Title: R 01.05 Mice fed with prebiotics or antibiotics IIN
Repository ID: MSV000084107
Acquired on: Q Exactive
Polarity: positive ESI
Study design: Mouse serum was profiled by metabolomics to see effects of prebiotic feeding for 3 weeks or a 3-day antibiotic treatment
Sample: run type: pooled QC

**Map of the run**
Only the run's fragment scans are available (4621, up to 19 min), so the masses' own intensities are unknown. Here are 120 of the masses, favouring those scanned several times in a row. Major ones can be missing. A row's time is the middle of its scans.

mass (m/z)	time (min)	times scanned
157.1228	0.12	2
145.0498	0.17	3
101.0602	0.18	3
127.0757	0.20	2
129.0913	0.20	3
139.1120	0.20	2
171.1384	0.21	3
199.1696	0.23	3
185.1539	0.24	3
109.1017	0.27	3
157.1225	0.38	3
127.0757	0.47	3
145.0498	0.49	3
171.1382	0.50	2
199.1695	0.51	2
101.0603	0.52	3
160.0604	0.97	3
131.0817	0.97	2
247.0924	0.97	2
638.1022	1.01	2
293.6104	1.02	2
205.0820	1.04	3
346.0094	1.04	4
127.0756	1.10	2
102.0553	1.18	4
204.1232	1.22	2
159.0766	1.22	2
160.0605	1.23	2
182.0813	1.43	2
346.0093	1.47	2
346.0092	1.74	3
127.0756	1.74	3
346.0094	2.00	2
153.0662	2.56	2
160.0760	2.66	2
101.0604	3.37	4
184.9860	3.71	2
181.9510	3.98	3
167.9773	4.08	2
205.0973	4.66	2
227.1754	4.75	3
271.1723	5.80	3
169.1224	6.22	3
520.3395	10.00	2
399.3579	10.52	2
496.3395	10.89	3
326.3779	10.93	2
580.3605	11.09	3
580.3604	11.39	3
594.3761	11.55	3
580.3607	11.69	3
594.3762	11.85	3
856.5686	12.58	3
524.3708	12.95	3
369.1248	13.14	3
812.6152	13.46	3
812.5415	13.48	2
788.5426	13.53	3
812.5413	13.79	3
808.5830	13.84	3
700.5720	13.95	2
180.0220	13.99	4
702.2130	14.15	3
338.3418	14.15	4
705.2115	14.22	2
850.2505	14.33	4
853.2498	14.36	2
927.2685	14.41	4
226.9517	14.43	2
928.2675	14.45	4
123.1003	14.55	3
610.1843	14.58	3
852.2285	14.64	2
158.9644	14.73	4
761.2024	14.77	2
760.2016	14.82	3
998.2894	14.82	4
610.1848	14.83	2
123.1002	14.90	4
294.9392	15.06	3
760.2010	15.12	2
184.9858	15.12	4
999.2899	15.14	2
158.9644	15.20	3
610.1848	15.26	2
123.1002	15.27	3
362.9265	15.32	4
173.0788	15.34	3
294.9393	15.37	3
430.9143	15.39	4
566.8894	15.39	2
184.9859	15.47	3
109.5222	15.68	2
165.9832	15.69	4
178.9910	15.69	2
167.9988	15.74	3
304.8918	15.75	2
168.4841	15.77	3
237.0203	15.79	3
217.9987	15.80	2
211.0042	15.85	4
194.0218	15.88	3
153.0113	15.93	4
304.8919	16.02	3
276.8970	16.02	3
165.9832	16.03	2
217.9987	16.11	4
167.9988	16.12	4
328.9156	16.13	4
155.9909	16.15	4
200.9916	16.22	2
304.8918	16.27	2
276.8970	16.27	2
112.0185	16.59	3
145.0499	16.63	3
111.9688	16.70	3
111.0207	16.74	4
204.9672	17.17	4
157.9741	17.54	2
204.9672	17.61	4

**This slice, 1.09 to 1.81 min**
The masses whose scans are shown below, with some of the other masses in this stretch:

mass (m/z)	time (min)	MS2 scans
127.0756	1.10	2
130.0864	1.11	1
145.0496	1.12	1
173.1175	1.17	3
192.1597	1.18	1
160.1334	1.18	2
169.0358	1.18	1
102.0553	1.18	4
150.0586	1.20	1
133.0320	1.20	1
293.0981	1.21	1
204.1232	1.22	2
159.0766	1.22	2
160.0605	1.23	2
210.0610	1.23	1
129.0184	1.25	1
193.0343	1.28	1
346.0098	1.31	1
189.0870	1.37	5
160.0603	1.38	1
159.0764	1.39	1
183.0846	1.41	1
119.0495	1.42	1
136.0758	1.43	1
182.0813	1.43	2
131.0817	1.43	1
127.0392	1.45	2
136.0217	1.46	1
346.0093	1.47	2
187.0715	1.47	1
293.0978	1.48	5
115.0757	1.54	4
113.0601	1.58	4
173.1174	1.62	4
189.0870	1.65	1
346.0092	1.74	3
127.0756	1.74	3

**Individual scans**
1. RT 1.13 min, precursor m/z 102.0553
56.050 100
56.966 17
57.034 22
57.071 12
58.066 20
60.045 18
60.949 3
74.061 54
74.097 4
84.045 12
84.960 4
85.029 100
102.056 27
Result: The ion is C4H8NO2+. Possibly formed in the source. Estimated probability 0.99.
Assigned peaks: 56.050 C3H6N+ (CH2O2 lost); 57.034 C3H5O+ (CH3NO lost); 58.066 C3H8N+ (CO2 lost); 60.045 C2H6NO+ (C2H2O lost); 74.061 C3H8NO+ (CO lost); 84.045 C4H6NO+ (H2O lost); 85.029 C4H5O2+ (NH3 lost); 102.056 precursor

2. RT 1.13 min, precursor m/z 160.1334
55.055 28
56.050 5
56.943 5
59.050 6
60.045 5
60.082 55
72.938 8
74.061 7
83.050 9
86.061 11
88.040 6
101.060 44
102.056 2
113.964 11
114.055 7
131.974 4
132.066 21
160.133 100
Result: The ion is C8H18NO2+. Estimated probability 1.00.
Assigned peaks: 55.055 C4H7+; 56.050 C3H6N+; 59.050 C3H7O+; 60.045 C2H6NO+; 60.082 C3H10N+; 74.061 C3H8NO+ (C5H10O lost); 83.050 C5H7O+; 86.061 C4H8NO+ (C4H10O lost); 88.040 C3H6NO2+ (C5H12 lost); 101.060 C5H9O2+ (C3H9N lost); 160.133 precursor

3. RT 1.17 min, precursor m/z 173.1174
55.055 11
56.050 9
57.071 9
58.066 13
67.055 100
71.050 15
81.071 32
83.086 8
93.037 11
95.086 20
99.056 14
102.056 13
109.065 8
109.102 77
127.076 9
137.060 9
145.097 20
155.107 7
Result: C9H17O3+; most likely C9H16O3 as [M+H]+. No structure assigned. Estimated probability 0.92.
Assigned peaks: 55.055 C4H7+; 57.071 C4H9+; 67.055 C5H7+; 71.050 C4H7O+; 81.071 C6H9+ (C3H8O3 lost); 83.086 C6H11+ (C3H6O3 lost); 95.086 C7H11+ (C2H6O3 lost); 109.065 C7H9O+; 109.102 C8H13+ (CH2O2 + H2O lost); 127.076 C7H11O2+ (C2H6O lost); 155.107 C9H15O2+ (H2O lost)

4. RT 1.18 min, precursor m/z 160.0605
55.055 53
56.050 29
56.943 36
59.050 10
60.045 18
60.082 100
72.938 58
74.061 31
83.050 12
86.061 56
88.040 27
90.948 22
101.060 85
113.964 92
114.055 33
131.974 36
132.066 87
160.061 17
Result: The ion is C6H10NO4+. Estimated probability 0.99. Likely class: Carboxylic acids and derivatives. Possibly formed in the source.
Assigned peaks: 55.055 C4H7+; 56.050 C3H6N+; 59.050 C3H7O+; 60.045 C2H6NO+; 60.082 C3H10N+ (C3O4 lost); 74.061 C3H8NO+ (C3H2O3 lost); 83.050 C5H7O+ (CH3NO3 lost); 86.061 C4H8NO+ (C2H2O3 lost); 88.040 C3H6NO2+ (C3H4O2 lost); 101.060 C5H9O2+ (CHNO2 lost); 114.055 C5H8NO2+ (CH2O2 lost); 132.066 C5H10NO3+ (CO lost); 160.061 precursor

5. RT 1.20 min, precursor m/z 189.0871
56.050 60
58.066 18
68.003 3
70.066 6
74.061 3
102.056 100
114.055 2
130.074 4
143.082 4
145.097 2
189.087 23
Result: The ion is C7H13N2O4+. Possibly formed in the source. Estimated probability 1.00.
Assigned peaks: 56.050 C3H6N+; 58.066 C3H8N+; 70.066 C4H8N+; 102.056 C4H8NO2+ (C3H5NO2 lost); 143.082 C6H11N2O2+ (CH2O2 lost); 189.087 precursor

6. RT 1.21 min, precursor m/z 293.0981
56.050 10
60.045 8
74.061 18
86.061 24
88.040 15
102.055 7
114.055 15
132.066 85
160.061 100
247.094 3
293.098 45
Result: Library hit: EDTA; C10H16N2O8; [M+H]+; O=C(O)CN(CCN(CC(=O)O)CC(=O)O)CC(=O)O.
Assigned peaks: 56.050 C3H6N+; 60.045 C2H6NO+; 74.061 C3H8NO+; 86.061 C4H8NO+; 88.040 C3H6NO2+; 102.055 C4H8NO2+; 114.055 C5H8NO2+; 132.066 C5H10NO3+; 160.061 C6H10NO4+; 247.094 C9H15N2O6+ (CH2O2 lost); 293.098 precursor

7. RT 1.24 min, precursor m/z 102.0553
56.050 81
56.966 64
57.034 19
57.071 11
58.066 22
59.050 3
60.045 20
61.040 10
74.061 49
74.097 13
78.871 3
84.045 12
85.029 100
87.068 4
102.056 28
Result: The ion is C4H8NO2+. Possibly formed in the source. Estimated probability 0.99.
Assigned peaks: 56.050 C3H6N+ (CH2O2 lost); 57.034 C3H5O+ (CH3NO lost); 58.066 C3H8N+ (CO2 lost); 60.045 C2H6NO+ (C2H2O lost); 74.061 C3H8NO+ (CO lost); 84.045 C4H6NO+ (H2O lost); 85.029 C4H5O2+ (NH3 lost); 102.056 precursor

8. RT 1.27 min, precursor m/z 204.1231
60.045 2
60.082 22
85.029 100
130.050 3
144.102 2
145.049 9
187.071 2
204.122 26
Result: The ion is C9H18NO4+. Estimated probability 1.00. Likely class: Carboxylic acids and derivatives.
Assigned peaks: 60.082 C3H10N+; 85.029 C4H5O2+; 145.049 C6H9O4+ (C3H9N lost); 204.122 precursor

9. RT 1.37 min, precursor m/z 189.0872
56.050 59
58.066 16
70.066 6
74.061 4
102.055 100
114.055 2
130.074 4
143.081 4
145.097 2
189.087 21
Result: The ion is C7H13N2O4+. Estimated probability 1.00. Likely class: Carboxylic acids and derivatives. Possibly formed in the source.
Assigned peaks: 56.050 C3H6N+; 58.066 C3H8N+; 70.066 C4H8N+; 102.055 C4H8NO2+ (C3H5NO2 lost); 143.081 C6H11N2O2+ (CH2O2 lost); 189.087 precursor

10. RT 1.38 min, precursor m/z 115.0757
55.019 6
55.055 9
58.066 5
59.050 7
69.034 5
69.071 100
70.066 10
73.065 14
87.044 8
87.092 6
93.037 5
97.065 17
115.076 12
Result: C6H11O2+ fits the precursor's mass; [M+H]+ of C6H10O2. Structure not assigned.
Assigned peaks: 55.019 C3H3O+ (C3H8O lost); 55.055 C4H7+ (C2H4O2 lost); 59.050 C3H7O+ (C3H4O lost); 69.034 C4H5O+ (C2H6O lost); 69.071 C5H9+ (CH2O2 lost); 73.065 C4H9O+ (C2H2O lost); 87.044 C4H7O2+ (C2H4 lost); 97.065 C6H9O+ (H2O lost); 115.076 precursor

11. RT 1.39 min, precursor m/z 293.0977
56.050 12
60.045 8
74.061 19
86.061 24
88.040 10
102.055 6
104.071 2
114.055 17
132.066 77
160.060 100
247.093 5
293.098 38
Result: Neutral formula C10H16N2O8 ([M+H]+); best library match EDTA, SMILES O=C(O)CN(CCN(CC(=O)O)CC(=O)O)CC(=O)O.
Assigned peaks: 56.050 C3H6N+; 60.045 C2H6NO+; 74.061 C3H8NO+; 86.061 C4H8NO+; 88.040 C3H6NO2+; 102.055 C4H8NO2+; 104.071 C4H10NO2+; 114.055 C5H8NO2+; 132.066 C5H10NO3+; 160.060 C6H10NO4+; 247.093 C9H15N2O6+ (CH2O2 lost); 293.098 precursor

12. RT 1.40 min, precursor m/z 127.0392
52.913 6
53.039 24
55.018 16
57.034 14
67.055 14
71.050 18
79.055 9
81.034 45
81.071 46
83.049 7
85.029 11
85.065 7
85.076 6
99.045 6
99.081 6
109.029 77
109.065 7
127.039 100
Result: The ion is C6H7O3+. Estimated probability 1.00.
Assigned peaks: 53.039 C4H5+ (C2H2O3 lost); 55.018 C3H3O+ (C3H4O2 lost); 57.034 C3H5O+ (C3H2O2 lost); 71.050 C4H7O+ (C2O2 lost); 81.034 C5H5O+ (CH2O2 lost); 83.049 C5H7O+ (CO2 lost); 85.029 C4H5O2+ (C2H2O lost); 99.045 C5H7O2+ (CO lost); 109.029 C6H5O2+ (H2O lost); 127.039 precursor

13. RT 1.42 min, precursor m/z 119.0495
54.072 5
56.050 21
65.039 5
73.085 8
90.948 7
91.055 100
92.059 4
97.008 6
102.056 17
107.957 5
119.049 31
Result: Best ion formula, uncertain: C8H7O+. This ion alone may not settle the call. Estimated probability 0.72.
Assigned peaks: 65.039 C5H5+ (C3H2O lost); 91.055 C7H7+ (CO lost); 119.049 precursor

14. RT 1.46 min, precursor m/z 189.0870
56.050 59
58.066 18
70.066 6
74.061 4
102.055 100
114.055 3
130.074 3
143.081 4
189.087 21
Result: The ion is C7H13N2O4+. Estimated probability 1.00. Likely class: Carboxylic acids and derivatives.
Assigned peaks: 56.050 C3H6N+; 58.066 C3H8N+; 70.066 C4H8N+; 102.055 C4H8NO2+ (C3H5NO2 lost); 189.087 precursor

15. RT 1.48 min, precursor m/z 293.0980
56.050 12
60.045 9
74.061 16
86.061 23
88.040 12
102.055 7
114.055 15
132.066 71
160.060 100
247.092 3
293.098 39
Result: C10H16N2O8, seen as [M+H]+. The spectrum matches EDTA, N(CCN(CC(=O)O)CC(=O)O)(CC(=O)O)CC(=O)O (MSI level 2).
Assigned peaks: 56.050 C3H6N+; 60.045 C2H6NO+; 74.061 C3H8NO+; 86.061 C4H8NO+; 88.040 C3H6NO2+; 102.055 C4H8NO2+; 114.055 C5H8NO2+; 132.066 C5H10NO3+; 160.060 C6H10NO4+; 293.098 precursor

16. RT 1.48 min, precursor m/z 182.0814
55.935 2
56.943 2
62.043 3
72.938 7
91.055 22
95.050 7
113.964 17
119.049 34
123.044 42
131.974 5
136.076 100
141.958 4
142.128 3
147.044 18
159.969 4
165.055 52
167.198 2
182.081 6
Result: C9H11NO3, seen as [M+H]+. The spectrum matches Tyrosine, NC(Cc1ccc(O)cc1)C(=O)O (MSI level 2).
Assigned peaks: 91.055 C7H7+ (C2H5NO3 lost); 95.050 C6H7O+ (C3H5NO2 lost); 119.049 C8H7O+ (CH5NO2 lost); 123.044 C7H7O2+ (C2H5NO lost); 136.076 C8H10NO+ (CH2O2 lost); 147.044 C9H7O2+ (H2O + NH3 lost); 165.055 C9H9O3+ (NH3 lost); 182.081 precursor

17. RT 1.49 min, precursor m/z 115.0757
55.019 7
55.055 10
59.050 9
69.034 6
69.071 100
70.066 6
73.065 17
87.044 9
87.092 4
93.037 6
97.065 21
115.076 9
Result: C6H11O2+; most likely C6H10O2 as [M+H]+. No structure assigned. Estimated probability 0.97.
Assigned peaks: 55.019 C3H3O+ (C3H8O lost); 55.055 C4H7+ (C2H4O2 lost); 59.050 C3H7O+ (C3H4O lost); 69.034 C4H5O+ (C2H6O lost); 69.071 C5H9+ (CH2O2 lost); 73.065 C4H9O+ (C2H2O lost); 87.044 C4H7O2+ (C2H4 lost); 97.065 C6H9O+ (H2O lost); 115.076 precursor

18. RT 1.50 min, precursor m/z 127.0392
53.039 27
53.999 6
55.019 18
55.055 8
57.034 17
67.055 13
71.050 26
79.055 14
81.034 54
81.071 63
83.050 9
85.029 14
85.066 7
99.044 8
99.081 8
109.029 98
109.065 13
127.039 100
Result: The ion is C6H7O3+. Estimated probability 1.00.
Assigned peaks: 53.039 C4H5+ (C2H2O3 lost); 55.019 C3H3O+ (C3H4O2 lost); 55.055 C4H7+ (C2O3 lost); 57.034 C3H5O+ (C3H2O2 lost); 71.050 C4H7O+ (C2O2 lost); 81.034 C5H5O+ (CH2O2 lost); 83.050 C5H7O+ (CO2 lost); 85.029 C4H5O2+ (C2H2O lost); 99.044 C5H7O2+ (CO lost); 109.029 C6H5O2+ (H2O lost); 127.039 precursor

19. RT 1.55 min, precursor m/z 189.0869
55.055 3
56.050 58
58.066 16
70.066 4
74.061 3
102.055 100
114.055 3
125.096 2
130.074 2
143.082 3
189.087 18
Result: The ion is C7H13N2O4+. Possibly formed in the source. Estimated probability 1.00.
Assigned peaks: 56.050 C3H6N+; 58.066 C3H8N+; 102.055 C4H8NO2+ (C3H5NO2 lost); 189.087 precursor

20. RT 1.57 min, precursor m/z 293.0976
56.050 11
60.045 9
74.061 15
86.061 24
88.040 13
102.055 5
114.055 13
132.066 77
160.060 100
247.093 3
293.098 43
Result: Putatively EDTA (C10H16N2O8, [M+H]+): O=C(O)CN(CCN(CC(=O)O)CC(=O)O)CC(=O)O.
Assigned peaks: 56.050 C3H6N+; 60.045 C2H6NO+; 74.061 C3H8NO+; 86.061 C4H8NO+; 88.040 C3H6NO2+; 102.055 C4H8NO2+; 114.055 C5H8NO2+; 132.066 C5H10NO3+; 160.060 C6H10NO4+; 247.093 C9H15N2O6+ (CH2O2 lost); 293.098 precursor

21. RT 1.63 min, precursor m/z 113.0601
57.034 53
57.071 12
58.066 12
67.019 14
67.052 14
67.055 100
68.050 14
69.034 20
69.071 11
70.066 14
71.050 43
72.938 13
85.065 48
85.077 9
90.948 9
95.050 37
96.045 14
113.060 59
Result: Level 4: C6H9O2+.
Assigned peaks: 57.034 C3H5O+ (C3H4O lost); 57.071 C4H9+ (C2O2 lost); 67.019 C4H3O+ (C2H6O lost); 67.055 C5H7+ (CH2O2 lost); 69.034 C4H5O+ (C2H4O lost); 69.071 C5H9+ (CO2 lost); 71.050 C4H7O+ (C2H2O lost); 85.065 C5H9O+ (CO lost); 95.050 C6H7O+ (H2O lost); 113.060 precursor

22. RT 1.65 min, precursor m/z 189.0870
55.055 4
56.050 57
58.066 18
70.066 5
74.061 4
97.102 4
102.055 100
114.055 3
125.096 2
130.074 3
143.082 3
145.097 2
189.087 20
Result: The ion is C7H13N2O4+. Estimated probability 1.00. Likely class: Carboxylic acids and derivatives. Possibly formed in the source.
Assigned peaks: 55.055 C4H7+; 56.050 C3H6N+; 58.066 C3H8N+; 70.066 C4H8N+; 74.061 C3H8NO+; 102.055 C4H8NO2+ (C3H5NO2 lost); 189.087 precursor

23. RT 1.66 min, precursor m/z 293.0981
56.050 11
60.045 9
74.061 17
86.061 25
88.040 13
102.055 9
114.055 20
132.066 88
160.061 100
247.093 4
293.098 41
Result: Putatively EDTA (C10H16N2O8, [M+H]+): OC(=O)CN(CCN(CC(=O)O)CC(=O)O)CC(=O)O.
Assigned peaks: 56.050 C3H6N+; 60.045 C2H6NO+; 74.061 C3H8NO+; 86.061 C4H8NO+; 88.040 C3H6NO2+; 102.055 C4H8NO2+; 114.055 C5H8NO2+; 132.066 C5H10NO3+; 160.061 C6H10NO4+; 247.093 C9H15N2O6+ (CH2O2 lost); 293.098 precursor

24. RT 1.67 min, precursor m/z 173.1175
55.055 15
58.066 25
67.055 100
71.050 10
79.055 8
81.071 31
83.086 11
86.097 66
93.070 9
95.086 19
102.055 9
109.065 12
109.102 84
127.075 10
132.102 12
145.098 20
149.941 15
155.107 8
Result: Mass differences fit CH2O2 + H2O to 109.102.

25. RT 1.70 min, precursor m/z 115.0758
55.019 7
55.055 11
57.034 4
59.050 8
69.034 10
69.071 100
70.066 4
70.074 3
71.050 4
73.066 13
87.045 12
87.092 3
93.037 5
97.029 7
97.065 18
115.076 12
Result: C6H11O2+; most likely C6H10O2 as [M+H]+. No structure assigned. Estimated probability 0.98. Likely class: Lactones.
Assigned peaks: 55.019 C3H3O+ (C3H8O lost); 55.055 C4H7+ (C2H4O2 lost); 59.050 C3H7O+ (C3H4O lost); 69.034 C4H5O+ (C2H6O lost); 69.071 C5H9+ (CH2O2 lost); 71.050 C4H7O+ (C2H4O lost); 73.066 C4H9O+ (C2H2O lost); 87.045 C4H7O2+ (C2H4 lost); 97.065 C6H9O+ (H2O lost); 115.076 precursor

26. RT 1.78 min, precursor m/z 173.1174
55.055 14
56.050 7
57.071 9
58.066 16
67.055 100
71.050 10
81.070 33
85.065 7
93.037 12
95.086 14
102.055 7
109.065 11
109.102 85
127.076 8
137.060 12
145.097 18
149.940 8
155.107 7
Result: The ion is C9H17O3+. Estimated probability 0.98.
Assigned peaks: 55.055 C4H7+; 57.071 C4H9+; 67.055 C5H7+; 71.050 C4H7O+; 81.070 C6H9+ (C3H8O3 lost); 85.065 C5H9O+ (C4H8O2 lost); 95.086 C7H11+ (C2H6O3 lost); 109.065 C7H9O+; 109.102 C8H13+ (CH2O2 + H2O lost); 127.076 C7H11O2+ (C2H6O lost); 155.107 C9H15O2+ (H2O lost)

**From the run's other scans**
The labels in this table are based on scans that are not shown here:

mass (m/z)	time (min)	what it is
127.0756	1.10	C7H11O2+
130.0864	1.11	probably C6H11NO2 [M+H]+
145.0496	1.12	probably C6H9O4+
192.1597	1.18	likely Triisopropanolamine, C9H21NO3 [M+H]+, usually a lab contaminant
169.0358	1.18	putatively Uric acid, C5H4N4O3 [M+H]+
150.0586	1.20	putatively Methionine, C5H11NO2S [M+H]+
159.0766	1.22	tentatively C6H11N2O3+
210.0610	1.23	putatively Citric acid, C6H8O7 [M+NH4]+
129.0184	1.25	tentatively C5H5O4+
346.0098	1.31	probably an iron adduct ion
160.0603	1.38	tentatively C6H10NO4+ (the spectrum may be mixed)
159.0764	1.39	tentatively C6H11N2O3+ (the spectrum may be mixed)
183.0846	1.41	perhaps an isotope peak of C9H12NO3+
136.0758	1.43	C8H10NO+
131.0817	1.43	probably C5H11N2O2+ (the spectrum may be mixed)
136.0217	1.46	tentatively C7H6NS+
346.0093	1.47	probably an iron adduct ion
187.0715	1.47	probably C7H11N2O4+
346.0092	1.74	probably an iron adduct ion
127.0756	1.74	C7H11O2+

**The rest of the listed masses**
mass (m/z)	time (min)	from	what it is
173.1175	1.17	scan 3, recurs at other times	probably C9H16O3 [M+H]+ (perhaps background, or a peak's tail)
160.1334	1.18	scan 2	C8H18NO2+
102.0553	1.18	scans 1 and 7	C4H8NO2+
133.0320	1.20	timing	probably [M+H-NH3]+ of the molecule that gives 150.0586 (putatively Methionine)
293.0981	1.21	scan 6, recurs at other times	putatively EDTA, C10H16N2O8 [M+H]+, usually a lab contaminant (perhaps background, or a peak's tail)
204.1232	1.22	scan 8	C9H18NO4+
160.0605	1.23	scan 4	C6H10NO4+
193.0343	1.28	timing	probably [M+H]+ of the molecule that gives 210.0610 (putatively Citric acid)
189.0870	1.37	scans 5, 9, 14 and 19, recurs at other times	C7H13N2O4+ (perhaps background, or a peak's tail)
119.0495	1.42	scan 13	tentatively C8H7O+
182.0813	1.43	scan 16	putatively Tyrosine, C9H11NO3 [M+H]+
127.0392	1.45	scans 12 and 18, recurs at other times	C6H7O3+ (perhaps background, or a peak's tail)
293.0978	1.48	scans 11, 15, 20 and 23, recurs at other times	putatively EDTA, C10H16N2O8 [M+H]+, usually a lab contaminant (perhaps background, or a peak's tail)
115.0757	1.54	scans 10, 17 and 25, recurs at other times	probably C6H10O2 [M+H]+ (perhaps background, or a peak's tail)
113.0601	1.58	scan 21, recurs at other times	C6H9O2+ (perhaps background, or a peak's tail)
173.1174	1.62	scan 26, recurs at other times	C9H17O3+ (perhaps background, or a peak's tail)
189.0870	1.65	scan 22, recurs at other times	C7H13N2O4+ (perhaps background, or a peak's tail)

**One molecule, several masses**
- At 1.20 min, 2 masses probably come from one molecule, putatively Methionine (C5H11NO2S): 150.0586 [M+H]+ and 133.0320 [M+H-NH3]+.
- At 1.23 min, 2 masses probably come from one molecule, putatively Citric acid (C6H8O7): 210.0610 [M+NH4]+ and 193.0343 [M+H]+.